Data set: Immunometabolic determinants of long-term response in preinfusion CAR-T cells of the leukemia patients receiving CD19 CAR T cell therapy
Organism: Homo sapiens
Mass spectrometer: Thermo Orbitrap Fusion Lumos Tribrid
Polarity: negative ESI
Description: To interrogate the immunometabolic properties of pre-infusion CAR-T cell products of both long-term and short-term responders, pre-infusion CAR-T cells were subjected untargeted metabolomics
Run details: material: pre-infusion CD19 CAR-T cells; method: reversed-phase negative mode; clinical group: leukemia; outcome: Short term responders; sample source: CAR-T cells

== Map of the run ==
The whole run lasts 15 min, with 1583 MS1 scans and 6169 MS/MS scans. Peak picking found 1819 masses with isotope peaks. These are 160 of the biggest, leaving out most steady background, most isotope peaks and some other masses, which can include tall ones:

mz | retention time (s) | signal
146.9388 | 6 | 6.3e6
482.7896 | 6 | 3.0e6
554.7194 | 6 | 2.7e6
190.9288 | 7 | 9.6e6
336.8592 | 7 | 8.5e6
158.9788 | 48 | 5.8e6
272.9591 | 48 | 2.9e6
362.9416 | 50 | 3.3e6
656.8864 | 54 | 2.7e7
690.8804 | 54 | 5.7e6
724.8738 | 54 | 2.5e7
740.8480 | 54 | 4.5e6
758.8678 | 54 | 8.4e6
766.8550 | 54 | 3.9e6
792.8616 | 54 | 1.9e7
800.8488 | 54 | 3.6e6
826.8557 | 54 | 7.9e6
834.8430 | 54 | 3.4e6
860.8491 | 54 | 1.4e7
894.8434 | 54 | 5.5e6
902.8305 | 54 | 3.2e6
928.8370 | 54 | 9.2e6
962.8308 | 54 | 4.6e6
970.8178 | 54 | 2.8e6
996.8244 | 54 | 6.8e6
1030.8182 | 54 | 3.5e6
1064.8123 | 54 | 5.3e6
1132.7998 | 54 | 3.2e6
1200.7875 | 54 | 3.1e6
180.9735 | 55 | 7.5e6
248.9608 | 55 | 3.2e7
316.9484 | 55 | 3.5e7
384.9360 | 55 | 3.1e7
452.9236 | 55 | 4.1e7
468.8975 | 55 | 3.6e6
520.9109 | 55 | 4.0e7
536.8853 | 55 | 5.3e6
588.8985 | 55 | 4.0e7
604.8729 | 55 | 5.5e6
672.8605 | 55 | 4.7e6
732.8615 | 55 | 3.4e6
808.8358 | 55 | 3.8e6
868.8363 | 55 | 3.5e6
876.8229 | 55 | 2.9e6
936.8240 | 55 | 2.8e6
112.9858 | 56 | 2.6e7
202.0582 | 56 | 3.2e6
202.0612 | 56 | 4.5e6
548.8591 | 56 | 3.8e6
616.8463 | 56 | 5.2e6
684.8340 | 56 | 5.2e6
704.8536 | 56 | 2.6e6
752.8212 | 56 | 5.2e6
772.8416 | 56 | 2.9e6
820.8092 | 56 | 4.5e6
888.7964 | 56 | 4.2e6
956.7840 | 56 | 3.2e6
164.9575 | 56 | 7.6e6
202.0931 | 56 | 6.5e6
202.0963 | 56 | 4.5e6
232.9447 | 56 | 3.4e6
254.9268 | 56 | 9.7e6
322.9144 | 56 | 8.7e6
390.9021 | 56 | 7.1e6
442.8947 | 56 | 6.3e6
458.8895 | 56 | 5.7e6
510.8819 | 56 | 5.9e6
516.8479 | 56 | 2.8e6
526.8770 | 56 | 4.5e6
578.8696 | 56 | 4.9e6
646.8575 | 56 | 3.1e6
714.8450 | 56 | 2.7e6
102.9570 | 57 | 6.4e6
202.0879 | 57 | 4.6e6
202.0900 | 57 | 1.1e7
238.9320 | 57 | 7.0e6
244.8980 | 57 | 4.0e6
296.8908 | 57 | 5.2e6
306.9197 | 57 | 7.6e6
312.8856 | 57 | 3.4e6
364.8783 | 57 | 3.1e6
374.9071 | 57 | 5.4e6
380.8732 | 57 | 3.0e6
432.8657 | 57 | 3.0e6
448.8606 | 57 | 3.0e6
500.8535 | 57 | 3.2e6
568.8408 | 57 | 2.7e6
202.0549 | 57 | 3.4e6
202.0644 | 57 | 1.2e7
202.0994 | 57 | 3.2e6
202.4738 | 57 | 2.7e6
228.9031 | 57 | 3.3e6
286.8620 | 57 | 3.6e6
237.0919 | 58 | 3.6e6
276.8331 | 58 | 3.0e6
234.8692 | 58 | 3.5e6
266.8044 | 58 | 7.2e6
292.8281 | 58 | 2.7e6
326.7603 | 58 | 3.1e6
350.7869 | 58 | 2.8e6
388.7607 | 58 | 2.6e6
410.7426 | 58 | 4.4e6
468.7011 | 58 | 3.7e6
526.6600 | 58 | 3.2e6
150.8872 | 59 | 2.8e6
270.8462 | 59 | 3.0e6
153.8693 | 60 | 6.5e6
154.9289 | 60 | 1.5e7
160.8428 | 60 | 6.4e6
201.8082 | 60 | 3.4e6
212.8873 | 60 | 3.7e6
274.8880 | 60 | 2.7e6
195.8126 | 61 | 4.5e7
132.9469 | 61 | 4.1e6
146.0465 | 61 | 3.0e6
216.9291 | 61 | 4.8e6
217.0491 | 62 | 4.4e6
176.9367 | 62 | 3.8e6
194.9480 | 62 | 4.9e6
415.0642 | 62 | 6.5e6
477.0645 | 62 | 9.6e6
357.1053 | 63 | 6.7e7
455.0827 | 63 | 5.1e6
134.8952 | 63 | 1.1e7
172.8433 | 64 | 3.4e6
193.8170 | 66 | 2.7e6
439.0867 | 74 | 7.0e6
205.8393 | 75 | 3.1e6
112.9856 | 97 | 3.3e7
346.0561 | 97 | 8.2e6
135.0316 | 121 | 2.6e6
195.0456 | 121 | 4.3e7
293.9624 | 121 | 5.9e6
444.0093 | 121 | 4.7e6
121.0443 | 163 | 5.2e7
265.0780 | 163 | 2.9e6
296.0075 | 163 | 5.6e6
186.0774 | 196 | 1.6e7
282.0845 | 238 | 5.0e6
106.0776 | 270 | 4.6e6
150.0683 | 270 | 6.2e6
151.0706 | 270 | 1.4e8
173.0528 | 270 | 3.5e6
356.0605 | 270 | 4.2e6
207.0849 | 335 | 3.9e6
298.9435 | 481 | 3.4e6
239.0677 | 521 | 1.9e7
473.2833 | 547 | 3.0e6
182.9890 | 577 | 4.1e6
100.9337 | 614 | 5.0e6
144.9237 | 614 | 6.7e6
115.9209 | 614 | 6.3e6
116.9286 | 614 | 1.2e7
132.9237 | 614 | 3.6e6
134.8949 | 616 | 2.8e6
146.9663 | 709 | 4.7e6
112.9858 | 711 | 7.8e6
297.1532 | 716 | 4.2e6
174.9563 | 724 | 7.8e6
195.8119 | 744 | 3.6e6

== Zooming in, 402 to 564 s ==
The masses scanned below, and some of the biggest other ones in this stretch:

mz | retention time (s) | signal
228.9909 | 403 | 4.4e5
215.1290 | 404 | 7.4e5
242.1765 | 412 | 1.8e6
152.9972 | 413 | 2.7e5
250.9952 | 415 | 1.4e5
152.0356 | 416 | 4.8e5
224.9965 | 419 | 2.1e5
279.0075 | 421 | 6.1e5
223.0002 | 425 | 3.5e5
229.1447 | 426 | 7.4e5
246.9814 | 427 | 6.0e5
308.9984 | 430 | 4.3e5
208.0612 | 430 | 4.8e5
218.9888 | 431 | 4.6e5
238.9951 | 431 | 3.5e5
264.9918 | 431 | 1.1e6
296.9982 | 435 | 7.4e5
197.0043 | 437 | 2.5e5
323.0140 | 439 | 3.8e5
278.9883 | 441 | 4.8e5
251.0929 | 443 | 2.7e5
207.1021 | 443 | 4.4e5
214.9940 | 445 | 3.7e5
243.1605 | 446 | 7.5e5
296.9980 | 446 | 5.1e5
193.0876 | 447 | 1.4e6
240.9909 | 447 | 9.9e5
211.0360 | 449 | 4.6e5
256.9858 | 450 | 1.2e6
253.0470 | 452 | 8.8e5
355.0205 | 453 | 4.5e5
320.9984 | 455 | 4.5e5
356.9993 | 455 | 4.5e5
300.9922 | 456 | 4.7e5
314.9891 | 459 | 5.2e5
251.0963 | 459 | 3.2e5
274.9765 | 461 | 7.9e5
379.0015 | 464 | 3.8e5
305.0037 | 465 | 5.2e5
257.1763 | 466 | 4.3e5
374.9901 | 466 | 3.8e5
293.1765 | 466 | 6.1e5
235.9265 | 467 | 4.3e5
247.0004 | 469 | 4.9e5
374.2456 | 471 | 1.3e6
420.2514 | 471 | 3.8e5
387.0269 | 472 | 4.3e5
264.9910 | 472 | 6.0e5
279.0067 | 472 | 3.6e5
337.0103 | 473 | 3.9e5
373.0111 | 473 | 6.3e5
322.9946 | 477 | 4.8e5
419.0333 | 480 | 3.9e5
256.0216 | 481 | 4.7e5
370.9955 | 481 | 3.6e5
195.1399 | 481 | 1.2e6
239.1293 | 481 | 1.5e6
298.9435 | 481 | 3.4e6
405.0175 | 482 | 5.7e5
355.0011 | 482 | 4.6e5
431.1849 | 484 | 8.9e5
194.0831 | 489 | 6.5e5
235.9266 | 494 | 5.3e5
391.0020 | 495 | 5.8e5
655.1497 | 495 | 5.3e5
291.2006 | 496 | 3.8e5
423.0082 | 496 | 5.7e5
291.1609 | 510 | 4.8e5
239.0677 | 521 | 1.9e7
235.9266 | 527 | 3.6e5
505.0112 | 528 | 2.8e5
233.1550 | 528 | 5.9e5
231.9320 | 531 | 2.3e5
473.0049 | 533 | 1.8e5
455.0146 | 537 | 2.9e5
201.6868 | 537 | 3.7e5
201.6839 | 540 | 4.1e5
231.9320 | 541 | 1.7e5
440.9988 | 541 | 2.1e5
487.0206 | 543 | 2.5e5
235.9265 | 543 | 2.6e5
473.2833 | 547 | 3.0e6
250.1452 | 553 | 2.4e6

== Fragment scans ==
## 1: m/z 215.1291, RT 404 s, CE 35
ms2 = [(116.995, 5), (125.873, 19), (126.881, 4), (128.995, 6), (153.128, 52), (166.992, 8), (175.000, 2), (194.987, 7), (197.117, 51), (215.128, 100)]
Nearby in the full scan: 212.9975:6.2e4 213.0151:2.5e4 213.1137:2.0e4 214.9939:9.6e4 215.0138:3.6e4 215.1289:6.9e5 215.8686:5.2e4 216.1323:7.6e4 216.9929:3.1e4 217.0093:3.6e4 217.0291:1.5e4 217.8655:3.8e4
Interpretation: Likely formula C11H20O4 ([M-H]-, ion C11H19O4-). (p = 0.99). Class: Fatty Acyls.
Ranked candidates for C11H20O4 [M-H]-: Undecanedioic acid, O=C(O)CCCCCCCCCC(=O)O, p=0.29; none of these, p=0.71
Peak formulas, by exact mass: 153.128 = C10H17O- (CH2O3 lost); 197.117 = C11H17O3- (H2O lost); 215.128 = precursor

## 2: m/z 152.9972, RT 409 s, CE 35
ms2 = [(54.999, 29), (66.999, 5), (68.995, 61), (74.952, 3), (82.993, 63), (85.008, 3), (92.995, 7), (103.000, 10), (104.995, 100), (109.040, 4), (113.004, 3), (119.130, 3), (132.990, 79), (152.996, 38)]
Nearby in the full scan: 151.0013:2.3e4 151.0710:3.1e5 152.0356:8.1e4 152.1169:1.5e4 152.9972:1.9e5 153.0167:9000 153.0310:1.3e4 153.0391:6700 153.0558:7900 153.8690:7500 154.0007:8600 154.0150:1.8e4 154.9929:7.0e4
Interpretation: The ion is C5HF4O-. (p = 0.97).
Peak formulas, by exact mass: 54.999 = C3F- (C2HF3O lost); 66.999 = C4F- (CHF3O lost); 68.995 = CF3- (C4HFO lost); 82.993 = C4FO- (CHF3 lost); 92.995 = C3F3- (C2HFO lost); 103.000 = C4HF2O- (CF2 lost); 104.995 = C4F3- (CHFO lost); 132.990 = C5F3O- (HF lost); 152.996 = precursor

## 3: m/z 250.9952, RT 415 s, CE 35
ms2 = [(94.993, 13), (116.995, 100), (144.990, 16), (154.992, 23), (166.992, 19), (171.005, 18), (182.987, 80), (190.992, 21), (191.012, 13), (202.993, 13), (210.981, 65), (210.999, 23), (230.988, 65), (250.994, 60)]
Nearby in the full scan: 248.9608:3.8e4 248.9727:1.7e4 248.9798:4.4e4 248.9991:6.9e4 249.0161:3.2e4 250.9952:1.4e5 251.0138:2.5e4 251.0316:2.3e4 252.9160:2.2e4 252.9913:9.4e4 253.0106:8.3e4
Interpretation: Ion formula probably C7H2F7O2-. (p = 0.70).
Peak formulas, by exact mass: 116.995 = C5F3-; 166.992 = C6F5- (CH2F2O2 lost); 182.987 = C6F5O- (CH2F2O lost); 190.992 = C5HF6O- (C2HFO lost); 202.993 = C6HF6O- (CHFO lost); 230.988 = C7HF6O2- (HF lost); 250.994 = precursor

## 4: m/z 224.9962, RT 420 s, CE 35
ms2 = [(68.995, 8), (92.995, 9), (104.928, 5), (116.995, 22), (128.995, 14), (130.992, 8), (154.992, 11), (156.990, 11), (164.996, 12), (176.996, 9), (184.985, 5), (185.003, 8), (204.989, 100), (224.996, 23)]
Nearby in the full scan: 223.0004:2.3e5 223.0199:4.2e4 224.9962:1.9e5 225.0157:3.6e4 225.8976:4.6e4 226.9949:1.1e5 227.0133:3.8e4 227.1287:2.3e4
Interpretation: Ion formula probably C6H2F7O-. The selected precursor is its M+2 isotope peak. (p = 0.60)

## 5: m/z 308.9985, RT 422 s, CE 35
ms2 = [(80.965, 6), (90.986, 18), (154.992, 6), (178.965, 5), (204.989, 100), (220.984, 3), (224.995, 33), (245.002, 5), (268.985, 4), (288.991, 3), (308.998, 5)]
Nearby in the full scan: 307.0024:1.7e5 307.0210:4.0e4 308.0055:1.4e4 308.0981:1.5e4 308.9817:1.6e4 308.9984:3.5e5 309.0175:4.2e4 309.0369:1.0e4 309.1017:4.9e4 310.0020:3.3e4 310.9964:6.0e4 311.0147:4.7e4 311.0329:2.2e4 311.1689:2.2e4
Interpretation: Ion formula probably C7H5F7NaO4-. Another ion of the same compound would help confirm this. (p = 0.71).
Peak formulas, by exact mass: 224.995 = C6H3F5NaO2- (CH2F2O2 lost); 245.002 = C6H4F6NaO2- (CHFO2 lost); 308.998 = precursor

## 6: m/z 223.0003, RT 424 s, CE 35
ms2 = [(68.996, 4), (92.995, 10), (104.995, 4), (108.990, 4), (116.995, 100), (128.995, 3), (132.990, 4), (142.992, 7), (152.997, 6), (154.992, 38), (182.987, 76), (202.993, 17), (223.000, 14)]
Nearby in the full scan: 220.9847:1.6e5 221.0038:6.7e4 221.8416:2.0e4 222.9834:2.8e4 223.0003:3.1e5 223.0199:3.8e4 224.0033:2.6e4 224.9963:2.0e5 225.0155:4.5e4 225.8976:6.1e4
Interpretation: Likely formula C6H3F7O ([M-H]-, ion C6H2F7O-). (p = 0.92).
Peak formulas, by exact mass: 92.995 = C3F3-; 108.990 = C3F3O-; 116.995 = C5F3-; 142.992 = C4F5- (C2H2F2O lost); 152.997 = C5HF4O- (CHF3 lost); 202.993 = C6HF6O- (HF lost); 223.000 = precursor

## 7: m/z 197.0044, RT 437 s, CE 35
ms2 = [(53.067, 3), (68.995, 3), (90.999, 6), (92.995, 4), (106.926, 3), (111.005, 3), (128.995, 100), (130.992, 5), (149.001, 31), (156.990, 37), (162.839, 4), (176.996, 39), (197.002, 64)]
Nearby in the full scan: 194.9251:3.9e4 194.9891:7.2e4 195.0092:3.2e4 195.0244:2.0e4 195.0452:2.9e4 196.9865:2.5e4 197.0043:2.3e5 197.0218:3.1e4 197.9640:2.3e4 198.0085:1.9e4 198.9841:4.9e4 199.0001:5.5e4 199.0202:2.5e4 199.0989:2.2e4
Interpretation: Likely formula C7H3F5O ([M-H]-, ion C7H2F5O-). (p = 0.90). Class: Benzene and substituted derivatives.
Ranked candidates for C7H3F5O [M-H]-: 2,3,4,5,6-pentafluorobenzyl alcohol, OCc1c(F)c(F)c(F)c(F)c1F, p=0.27; 2,3-difluoro-6-(trifluoromethyl)phenol, Oc1c(C(F)(F)F)ccc(F)c1F, p=0.05; 2,6-difluoro-3-(trifluoromethyl)phenol, Oc1c(F)ccc(C(F)(F)F)c1F, p=0.03; none of these, p=0.65
Peak formulas, by exact mass: 92.995 = C3F3-; 130.992 = C3F5- (C4H2O lost); 149.001 = C6HF4- (CHFO lost); 176.996 = C7HF4O- (HF lost); 197.002 = precursor

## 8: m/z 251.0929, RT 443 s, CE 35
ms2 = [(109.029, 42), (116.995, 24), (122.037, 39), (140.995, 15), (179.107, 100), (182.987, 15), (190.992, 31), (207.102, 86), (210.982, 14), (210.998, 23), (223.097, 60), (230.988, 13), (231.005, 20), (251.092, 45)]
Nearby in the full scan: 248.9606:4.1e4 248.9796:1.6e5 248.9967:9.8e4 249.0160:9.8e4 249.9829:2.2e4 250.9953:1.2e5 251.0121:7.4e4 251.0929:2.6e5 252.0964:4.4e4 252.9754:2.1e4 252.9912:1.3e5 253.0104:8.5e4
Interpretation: The ion is C13H15O5-. (p = 1.00).
Peak formulas, by exact mass: 109.029 = C6H5O2-; 122.037 = C7H6O2-•; 179.107 = C11H15O2- (C2O3 lost); 207.102 = C12H15O3- (CO2 lost); 223.097 = C12H15O4- (CO lost); 251.092 = precursor

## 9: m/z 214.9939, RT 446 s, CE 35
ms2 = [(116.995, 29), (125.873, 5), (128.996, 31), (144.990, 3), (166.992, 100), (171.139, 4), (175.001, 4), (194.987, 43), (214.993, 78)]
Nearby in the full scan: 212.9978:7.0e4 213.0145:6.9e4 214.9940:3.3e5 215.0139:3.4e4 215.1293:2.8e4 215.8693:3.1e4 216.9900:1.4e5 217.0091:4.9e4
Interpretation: Likely formula C7H2F6O ([M-H]-, ion C7HF6O-). (p = 0.98). Class: Benzene and substituted derivatives.
Ranked candidates for C7H2F6O [M-H]-: 4-(difluoromethyl)-2,3,5,6-tetrafluorophenol, Oc1c(F)c(F)c(C(F)F)c(F)c1F, p=0.17; 2,3,6-trifluoro-4-(trifluoromethyl)phenol, Oc1c(F)cc(C(F)(F)F)c(F)c1F, p=0.13; 2-(difluoromethyl)-3,4,5,6-tetrafluorophenol, Oc1c(F)c(F)c(F)c(F)c1C(F)F, p=0.04; 2,3,6-trifluoro-5-(trifluoromethyl)phenol, Oc1c(F)c(F)cc(C(F)(F)F)c1F, p=0.04; 2,3,4-trifluoro-5-(trifluoromethyl)phenol, Oc1cc(C(F)(F)F)c(F)c(F)c1F, p=0.04; none of these, p=0.58
Peak formulas, by exact mass: 116.995 = C5F3- (C2HF3O lost); 194.987 = C7F5O- (HF lost); 214.993 = precursor

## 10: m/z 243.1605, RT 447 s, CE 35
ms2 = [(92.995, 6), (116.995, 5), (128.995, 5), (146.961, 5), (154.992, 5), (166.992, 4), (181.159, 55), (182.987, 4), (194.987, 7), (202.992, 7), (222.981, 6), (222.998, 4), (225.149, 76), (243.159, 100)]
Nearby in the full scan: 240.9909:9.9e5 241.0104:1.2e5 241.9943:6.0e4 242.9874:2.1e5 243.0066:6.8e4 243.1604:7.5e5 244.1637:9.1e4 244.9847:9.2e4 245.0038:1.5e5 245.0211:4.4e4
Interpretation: Likely formula C13H24O4 ([M-H]-, ion C13H23O4-). (p = 1.00). Class: Fatty Acyls.
Ranked candidates for C13H24O4 [M-H]-: Brassylic acid, O=C(O)CCCCCCCCCCCC(=O)O, p=0.15; none of these, p=0.85
Peak formulas, by exact mass: 181.159 = C12H21O- (CH2O3 lost); 225.149 = C13H21O3- (H2O lost); 243.159 = precursor

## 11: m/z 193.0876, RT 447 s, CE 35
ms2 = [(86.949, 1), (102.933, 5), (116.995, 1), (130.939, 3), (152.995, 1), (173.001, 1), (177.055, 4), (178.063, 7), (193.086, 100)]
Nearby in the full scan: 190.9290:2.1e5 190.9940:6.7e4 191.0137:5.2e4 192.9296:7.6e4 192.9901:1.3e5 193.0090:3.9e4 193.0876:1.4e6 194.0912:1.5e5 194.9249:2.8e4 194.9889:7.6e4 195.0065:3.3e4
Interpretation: Likely formula C11H14O3 ([M-H]-, ion C11H13O3-). (p = 0.96).
Peak formulas, by exact mass: 177.055 = C10H9O3- (CH4 lost); 178.063 = C10H10O3-•; 193.086 = precursor

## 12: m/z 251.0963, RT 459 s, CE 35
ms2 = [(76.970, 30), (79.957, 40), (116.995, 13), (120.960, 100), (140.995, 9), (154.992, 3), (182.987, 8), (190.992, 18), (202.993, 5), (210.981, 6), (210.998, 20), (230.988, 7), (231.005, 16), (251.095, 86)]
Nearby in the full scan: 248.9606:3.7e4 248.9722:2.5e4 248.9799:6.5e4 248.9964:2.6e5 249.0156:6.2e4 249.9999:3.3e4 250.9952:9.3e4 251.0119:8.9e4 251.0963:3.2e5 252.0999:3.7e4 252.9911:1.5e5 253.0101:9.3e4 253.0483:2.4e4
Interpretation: Likely formula C10H20O5S ([M-H]-, ion C10H19O5S-). (p = 0.99). Class: Organic sulfonic acids and derivatives.
Ranked candidates for C10H20O5S [M-H]-: 2-octoxy-2-oxoethanesulfonic acid, CCCCCCCCOC(=O)CS(=O)(=O)O, p=0.45; CCCCC(CC)COC(=O)CS(=O)(=O)O (in silico), p=0.03; none of these, p=0.52
Peak formulas, by exact mass: 76.970 = CHO2S-; 120.960 = C2HO4S-; 251.095 = precursor

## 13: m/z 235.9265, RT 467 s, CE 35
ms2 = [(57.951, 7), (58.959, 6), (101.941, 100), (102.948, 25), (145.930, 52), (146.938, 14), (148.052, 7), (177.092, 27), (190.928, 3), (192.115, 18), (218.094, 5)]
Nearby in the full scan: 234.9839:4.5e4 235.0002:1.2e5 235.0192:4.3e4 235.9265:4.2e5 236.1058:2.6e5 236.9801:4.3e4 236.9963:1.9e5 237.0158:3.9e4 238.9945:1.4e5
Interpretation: Reads as inorganic or metal-containing ion. (p = 0.80)

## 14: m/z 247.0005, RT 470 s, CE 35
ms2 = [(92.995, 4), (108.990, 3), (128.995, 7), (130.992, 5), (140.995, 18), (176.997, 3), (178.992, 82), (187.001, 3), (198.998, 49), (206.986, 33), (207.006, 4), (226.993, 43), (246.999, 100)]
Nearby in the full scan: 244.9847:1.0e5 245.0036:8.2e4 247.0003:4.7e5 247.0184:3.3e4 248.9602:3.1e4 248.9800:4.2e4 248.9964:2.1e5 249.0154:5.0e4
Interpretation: Likely formula C8H3F7O ([M-H]-, ion C8H2F7O-). (p = 0.92).
Ranked candidates for C8H3F7O [M-H]-: 4-fluoro-3,5-bis(trifluoromethyl)phenol, Oc1cc(C(F)(F)F)c(F)c(C(F)(F)F)c1, p=0.10; 2-fluoro-3,5-bis(trifluoromethyl)phenol, Oc1cc(C(F)(F)F)cc(C(F)(F)F)c1F, p=0.08; 3-fluoro-4,5-bis(trifluoromethyl)phenol, Oc1cc(F)c(C(F)(F)F)c(C(F)(F)F)c1, p=0.07; 2-fluoro-3,4-bis(trifluoromethyl)phenol, Oc1ccc(C(F)(F)F)c(C(F)(F)F)c1F, p=0.04; 3-fluoro-2,5-bis(trifluoromethyl)phenol, Oc1cc(C(F)(F)F)cc(F)c1C(F)(F)F, p=0.04; none of these, p=0.67
Peak formulas, by exact mass: 92.995 = C3F3-; 176.997 = C7HF4O- (CHF3 lost); 178.992 = C7F5- (CH2F2O lost); 198.998 = C7HF6- (CHFO lost); 226.993 = C8HF6O- (HF lost); 246.999 = precursor

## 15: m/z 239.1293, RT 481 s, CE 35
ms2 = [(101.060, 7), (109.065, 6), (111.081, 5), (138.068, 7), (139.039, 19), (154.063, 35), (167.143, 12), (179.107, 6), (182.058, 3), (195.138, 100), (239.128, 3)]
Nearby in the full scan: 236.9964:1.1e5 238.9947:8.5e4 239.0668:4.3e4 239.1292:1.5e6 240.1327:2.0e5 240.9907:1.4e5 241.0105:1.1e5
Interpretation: Likely formula C13H20O4 ([M-H]-, ion C13H19O4-). (p = 0.99).
Ranked candidates for C13H20O4 [M-H]-: CC(C)CC(=O)C1=C(O)C(CC(C)C)OC1=O, p=0.07; CC(C)(C)C(=O)C1(O)OC(=O)C=C1C(C)(C)C (in silico), p=0.07; none of these, p=0.86
Peak formulas, by exact mass: 101.060 = C5H9O2-; 109.065 = C7H9O-; 111.081 = C7H11O-; 139.039 = C7H7O3-; 154.063 = C8H10O3-•; 167.143 = C11H19O- (C2O3 lost); 179.107 = C11H15O2- (C2H4O2 lost); 195.138 = C12H19O2- (CO2 lost); 239.128 = precursor

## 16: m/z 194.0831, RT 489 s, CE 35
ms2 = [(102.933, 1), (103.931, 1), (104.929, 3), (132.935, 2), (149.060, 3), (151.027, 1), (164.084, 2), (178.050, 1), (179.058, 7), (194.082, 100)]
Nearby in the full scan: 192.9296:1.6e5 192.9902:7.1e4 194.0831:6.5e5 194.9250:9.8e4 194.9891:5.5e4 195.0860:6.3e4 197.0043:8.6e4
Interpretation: Likely formula C10H13NO3 ([M-H]-, ion C10H12NO3-). (p = 0.97).
Ranked candidates for C10H13NO3 [M-H]-: 2-tert-butyl-4-nitrophenol, CC(C)(C)c1cc([N+](=O)[O-])ccc1O, p=0.15; none of these, p=0.85
Peak formulas, by exact mass: 149.060 = C9H9O2- (CH3NO lost); 178.050 = C9H8NO3- (CH4 lost); 179.058 = C9H9NO3-•; 194.082 = precursor

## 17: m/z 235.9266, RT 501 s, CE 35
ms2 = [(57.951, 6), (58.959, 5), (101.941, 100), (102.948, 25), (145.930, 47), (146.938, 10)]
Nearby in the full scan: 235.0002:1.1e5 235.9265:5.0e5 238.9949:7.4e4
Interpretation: Reads as inorganic or metal-containing ion. (p = 0.80)

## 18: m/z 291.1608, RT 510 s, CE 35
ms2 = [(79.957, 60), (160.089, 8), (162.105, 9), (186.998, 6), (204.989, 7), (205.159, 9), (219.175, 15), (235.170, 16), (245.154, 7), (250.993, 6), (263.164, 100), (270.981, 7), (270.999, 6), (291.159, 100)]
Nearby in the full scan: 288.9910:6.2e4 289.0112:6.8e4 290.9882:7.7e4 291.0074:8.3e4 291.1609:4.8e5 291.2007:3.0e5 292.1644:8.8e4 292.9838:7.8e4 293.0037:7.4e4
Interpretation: The ion is C17H23O4-. This scan alone may not settle the call. (p = 0.97).
Peak formulas, by exact mass: 205.159 = C14H21O- (C3H2O3 lost); 219.175 = C15H23O- (C2O3 lost); 235.170 = C15H23O2- (C2O2 lost); 245.154 = C16H21O2- (CH2O2 lost); 263.164 = C16H23O3- (CO lost); 291.159 = precursor

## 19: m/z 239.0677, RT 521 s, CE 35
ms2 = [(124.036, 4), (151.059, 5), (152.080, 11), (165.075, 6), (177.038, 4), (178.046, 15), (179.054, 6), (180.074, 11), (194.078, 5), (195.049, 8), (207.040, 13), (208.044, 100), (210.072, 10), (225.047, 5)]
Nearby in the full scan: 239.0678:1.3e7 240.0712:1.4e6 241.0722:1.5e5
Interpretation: Likely formula C10H12N2O5 ([M-H]-, ion C10H11N2O5-). Some main peaks are unassigned, so the spectrum may be mixed.

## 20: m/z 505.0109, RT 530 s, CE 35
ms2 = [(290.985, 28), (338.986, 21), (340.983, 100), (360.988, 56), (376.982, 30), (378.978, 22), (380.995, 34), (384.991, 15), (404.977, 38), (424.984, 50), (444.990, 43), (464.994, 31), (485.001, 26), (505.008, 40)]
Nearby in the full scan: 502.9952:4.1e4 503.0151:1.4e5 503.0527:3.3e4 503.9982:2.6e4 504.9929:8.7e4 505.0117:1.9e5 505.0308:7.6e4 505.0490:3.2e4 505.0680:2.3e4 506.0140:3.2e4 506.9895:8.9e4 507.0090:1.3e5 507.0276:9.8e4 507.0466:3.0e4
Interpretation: Reads as metal adduct ion. (p = 0.59) The spectrum may be mixed.

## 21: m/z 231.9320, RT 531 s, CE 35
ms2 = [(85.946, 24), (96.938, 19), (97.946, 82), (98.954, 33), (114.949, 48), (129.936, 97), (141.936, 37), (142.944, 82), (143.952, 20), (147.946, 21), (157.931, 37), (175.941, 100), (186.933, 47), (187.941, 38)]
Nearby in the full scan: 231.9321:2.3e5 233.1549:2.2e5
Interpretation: Reads as inorganic or metal-containing ion. (p = 0.80)

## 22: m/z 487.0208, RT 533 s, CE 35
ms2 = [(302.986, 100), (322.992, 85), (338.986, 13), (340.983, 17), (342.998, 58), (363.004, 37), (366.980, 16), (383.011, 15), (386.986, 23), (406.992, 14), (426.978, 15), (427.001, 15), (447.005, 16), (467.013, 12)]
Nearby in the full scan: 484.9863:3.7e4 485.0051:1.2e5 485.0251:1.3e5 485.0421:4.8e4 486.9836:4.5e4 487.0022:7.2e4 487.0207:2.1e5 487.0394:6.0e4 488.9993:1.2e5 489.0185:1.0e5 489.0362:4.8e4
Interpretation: Reads as metal adduct ion. (p = 0.50)

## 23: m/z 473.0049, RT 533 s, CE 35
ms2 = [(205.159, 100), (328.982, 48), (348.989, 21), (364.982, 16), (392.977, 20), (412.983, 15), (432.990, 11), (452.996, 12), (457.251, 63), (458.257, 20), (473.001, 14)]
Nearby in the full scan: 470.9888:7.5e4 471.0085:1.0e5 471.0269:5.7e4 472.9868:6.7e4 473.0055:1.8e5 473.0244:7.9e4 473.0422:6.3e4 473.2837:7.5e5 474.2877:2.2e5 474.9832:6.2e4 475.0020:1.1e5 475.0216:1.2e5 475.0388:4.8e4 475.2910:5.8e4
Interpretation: Reads as metal adduct ion. This scan alone may not settle the call. (p = 0.72) The spectrum may be mixed.

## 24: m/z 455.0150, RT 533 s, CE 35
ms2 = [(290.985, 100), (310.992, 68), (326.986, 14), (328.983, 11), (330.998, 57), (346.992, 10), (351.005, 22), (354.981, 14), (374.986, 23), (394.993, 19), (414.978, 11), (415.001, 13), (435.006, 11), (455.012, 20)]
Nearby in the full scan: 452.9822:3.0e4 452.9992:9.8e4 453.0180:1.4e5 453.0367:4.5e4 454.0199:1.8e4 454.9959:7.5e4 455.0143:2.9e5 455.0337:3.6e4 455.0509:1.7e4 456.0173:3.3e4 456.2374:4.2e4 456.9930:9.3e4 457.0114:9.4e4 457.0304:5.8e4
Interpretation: Mass differences fit HF to 435.006, C2H4O2 to 394.993. No formula scored well. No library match.

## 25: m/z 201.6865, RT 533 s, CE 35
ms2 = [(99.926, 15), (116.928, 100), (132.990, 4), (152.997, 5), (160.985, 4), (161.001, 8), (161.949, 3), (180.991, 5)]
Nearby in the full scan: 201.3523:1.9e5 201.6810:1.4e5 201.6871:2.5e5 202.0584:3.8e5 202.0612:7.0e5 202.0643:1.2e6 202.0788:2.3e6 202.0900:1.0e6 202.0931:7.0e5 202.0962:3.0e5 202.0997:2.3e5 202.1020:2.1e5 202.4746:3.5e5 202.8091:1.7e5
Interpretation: Reads as inorganic or metal-containing ion. (p = 0.80) The spectrum may be mixed.

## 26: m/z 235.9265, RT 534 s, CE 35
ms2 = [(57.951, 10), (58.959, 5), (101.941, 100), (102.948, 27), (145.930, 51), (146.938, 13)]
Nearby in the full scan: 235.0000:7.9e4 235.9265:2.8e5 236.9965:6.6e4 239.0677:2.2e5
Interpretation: Reads as inorganic or metal-containing ion. (p = 0.80)

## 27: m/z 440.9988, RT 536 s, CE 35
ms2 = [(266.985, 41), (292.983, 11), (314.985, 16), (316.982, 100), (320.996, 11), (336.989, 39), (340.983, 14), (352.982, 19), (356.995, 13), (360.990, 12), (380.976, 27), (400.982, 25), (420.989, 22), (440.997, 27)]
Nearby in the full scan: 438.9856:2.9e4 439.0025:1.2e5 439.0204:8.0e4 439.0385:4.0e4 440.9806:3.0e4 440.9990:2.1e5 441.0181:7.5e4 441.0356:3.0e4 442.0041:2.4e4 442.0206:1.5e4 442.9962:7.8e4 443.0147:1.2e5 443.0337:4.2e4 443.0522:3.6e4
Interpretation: Mass differences fit HF to 420.989, C2H4O2 to 380.976. No formula scored well. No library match.

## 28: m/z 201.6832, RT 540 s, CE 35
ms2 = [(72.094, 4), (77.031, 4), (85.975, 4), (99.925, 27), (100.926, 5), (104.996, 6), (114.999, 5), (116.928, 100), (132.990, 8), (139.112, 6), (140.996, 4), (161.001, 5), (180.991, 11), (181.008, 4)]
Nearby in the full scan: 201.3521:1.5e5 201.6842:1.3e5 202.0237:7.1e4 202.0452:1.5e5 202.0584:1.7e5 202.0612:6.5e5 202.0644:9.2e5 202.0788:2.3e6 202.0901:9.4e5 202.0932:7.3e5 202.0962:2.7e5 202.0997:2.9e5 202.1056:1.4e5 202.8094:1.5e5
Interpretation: Reads as inorganic or metal-containing ion. (p = 0.80) The spectrum may be mixed.

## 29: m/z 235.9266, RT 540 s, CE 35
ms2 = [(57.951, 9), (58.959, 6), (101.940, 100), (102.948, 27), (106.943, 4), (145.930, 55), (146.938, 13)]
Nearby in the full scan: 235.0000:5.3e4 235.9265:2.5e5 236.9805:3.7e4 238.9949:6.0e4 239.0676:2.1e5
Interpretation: Reads as inorganic or metal-containing ion. (p = 0.80)

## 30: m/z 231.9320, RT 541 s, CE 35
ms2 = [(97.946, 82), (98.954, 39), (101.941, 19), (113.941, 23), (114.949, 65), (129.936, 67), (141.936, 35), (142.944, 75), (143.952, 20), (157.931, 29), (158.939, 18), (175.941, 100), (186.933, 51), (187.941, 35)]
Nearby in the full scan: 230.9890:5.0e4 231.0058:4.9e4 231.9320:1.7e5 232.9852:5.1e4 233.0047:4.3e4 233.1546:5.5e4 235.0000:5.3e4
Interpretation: Reads as inorganic or metal-containing ion. (p = 0.80)

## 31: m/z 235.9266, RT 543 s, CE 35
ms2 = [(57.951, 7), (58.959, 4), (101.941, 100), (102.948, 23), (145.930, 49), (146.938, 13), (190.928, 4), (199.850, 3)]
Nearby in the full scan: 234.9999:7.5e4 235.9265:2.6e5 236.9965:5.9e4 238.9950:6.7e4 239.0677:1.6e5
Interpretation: Reads as inorganic or metal-containing ion. (p = 0.80)

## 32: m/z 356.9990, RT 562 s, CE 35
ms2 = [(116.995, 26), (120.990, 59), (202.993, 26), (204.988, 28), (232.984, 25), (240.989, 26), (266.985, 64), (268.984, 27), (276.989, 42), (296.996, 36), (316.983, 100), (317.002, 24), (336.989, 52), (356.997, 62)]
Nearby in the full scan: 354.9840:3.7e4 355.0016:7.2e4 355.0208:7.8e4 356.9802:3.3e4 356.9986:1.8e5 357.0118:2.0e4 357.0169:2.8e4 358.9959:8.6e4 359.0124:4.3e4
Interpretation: No formula scored well. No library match.

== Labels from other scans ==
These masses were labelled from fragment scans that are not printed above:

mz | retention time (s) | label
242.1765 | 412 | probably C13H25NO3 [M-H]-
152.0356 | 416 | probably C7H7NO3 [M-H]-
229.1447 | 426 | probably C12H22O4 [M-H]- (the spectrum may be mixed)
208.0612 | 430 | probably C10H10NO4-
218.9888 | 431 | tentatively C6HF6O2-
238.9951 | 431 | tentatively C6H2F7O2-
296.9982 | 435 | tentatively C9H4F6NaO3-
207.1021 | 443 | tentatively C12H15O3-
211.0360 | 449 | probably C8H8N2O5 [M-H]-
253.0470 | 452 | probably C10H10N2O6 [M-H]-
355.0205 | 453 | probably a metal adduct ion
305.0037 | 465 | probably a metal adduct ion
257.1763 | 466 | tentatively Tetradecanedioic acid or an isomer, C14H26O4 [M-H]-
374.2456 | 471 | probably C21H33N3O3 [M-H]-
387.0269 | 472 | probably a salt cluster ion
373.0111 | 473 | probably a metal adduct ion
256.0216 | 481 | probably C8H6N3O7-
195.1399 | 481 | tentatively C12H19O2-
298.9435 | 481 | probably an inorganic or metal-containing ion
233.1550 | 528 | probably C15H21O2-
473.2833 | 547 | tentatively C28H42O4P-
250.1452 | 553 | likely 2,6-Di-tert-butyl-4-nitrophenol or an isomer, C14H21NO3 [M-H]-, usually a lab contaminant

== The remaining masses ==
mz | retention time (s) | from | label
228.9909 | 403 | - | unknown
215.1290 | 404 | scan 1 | probably C11H20O4 [M-H]-
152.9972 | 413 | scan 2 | C5HF4O-
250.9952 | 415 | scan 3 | tentatively C7H2F7O2-
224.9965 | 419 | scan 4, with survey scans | probably an isotope peak of 223.0002
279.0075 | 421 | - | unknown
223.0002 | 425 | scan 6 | probably C6H3F7O [M-H]-
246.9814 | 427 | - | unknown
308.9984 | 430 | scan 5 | tentatively C7H5F7NaO4-
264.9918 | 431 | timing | probably [M-H+HCOONa]- of the molecule that gives 197.0043 (C7H3F5O)
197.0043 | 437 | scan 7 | probably C7H3F5O [M-H]-
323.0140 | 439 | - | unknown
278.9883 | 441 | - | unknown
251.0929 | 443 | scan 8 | C13H15O5-
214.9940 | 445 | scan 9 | probably C7H2F6O [M-H]-
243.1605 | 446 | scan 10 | probably C13H24O4 [M-H]-
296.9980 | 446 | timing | probably [M-H+CH3COONa]- of the molecule that gives 214.9940 (C7H2F6O)
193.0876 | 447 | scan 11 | probably C11H14O3 [M-H]-
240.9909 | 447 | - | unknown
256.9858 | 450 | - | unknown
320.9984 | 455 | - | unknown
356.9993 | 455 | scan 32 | unknown
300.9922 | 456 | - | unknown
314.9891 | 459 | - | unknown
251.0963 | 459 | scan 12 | probably C10H20O5S [M-H]-
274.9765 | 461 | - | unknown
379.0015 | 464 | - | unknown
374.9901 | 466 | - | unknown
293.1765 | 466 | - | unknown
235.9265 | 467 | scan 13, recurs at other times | probably an inorganic or metal-containing ion (perhaps background, or a peak's tail)
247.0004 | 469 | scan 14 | probably C8H3F7O [M-H]-
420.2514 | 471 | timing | probably [M+HCOO]- of the molecule that gives 374.2456 (C21H33N3O3)
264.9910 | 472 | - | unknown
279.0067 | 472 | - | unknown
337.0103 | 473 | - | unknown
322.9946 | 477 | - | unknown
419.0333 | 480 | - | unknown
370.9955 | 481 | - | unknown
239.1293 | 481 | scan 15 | probably C13H20O4 [M-H]-
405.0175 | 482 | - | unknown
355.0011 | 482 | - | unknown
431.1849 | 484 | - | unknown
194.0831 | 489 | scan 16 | probably C10H13NO3 [M-H]-
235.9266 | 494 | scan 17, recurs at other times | probably an inorganic or metal-containing ion (perhaps background, or a peak's tail)
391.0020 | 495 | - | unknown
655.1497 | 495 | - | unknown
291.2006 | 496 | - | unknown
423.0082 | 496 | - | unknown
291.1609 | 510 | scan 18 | probably C17H23O4-
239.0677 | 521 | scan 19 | probably C10H12N2O5 [M-H]- (the spectrum may be mixed)
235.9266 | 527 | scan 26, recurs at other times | probably an inorganic or metal-containing ion (perhaps background, or a peak's tail)
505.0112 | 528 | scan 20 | probably a metal adduct ion
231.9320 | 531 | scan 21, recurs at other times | probably an inorganic or metal-containing ion (perhaps background, or a peak's tail)
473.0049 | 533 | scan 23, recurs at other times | probably a metal adduct ion (perhaps background, or a peak's tail)
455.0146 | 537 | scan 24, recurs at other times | unknown (perhaps background, or a peak's tail)
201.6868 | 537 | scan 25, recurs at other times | probably an inorganic or metal-containing ion (perhaps background, or a peak's tail)
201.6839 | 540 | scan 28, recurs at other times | probably an inorganic or metal-containing ion (perhaps background, or a peak's tail)
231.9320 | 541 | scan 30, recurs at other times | probably an inorganic or metal-containing ion (perhaps background, or a peak's tail)
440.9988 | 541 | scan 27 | unknown
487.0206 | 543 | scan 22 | probably a metal adduct ion
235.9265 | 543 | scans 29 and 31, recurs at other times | probably an inorganic or metal-containing ion (perhaps background, or a peak's tail)

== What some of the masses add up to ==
- At 437 s, 2 masses probably come from one molecule, C7H3F5O: 197.0043 [M-H]- and 264.9918 [M-H+HCOONa]-.
- At 445 s, 2 masses probably come from one molecule, C7H2F6O: 214.9940 [M-H]- and 296.9980 [M-H+CH3COONa]-.
- At 471 s, 2 masses probably come from one molecule, C21H33N3O3: 374.2456 [M-H]- and 420.2514 [M+HCOO]-.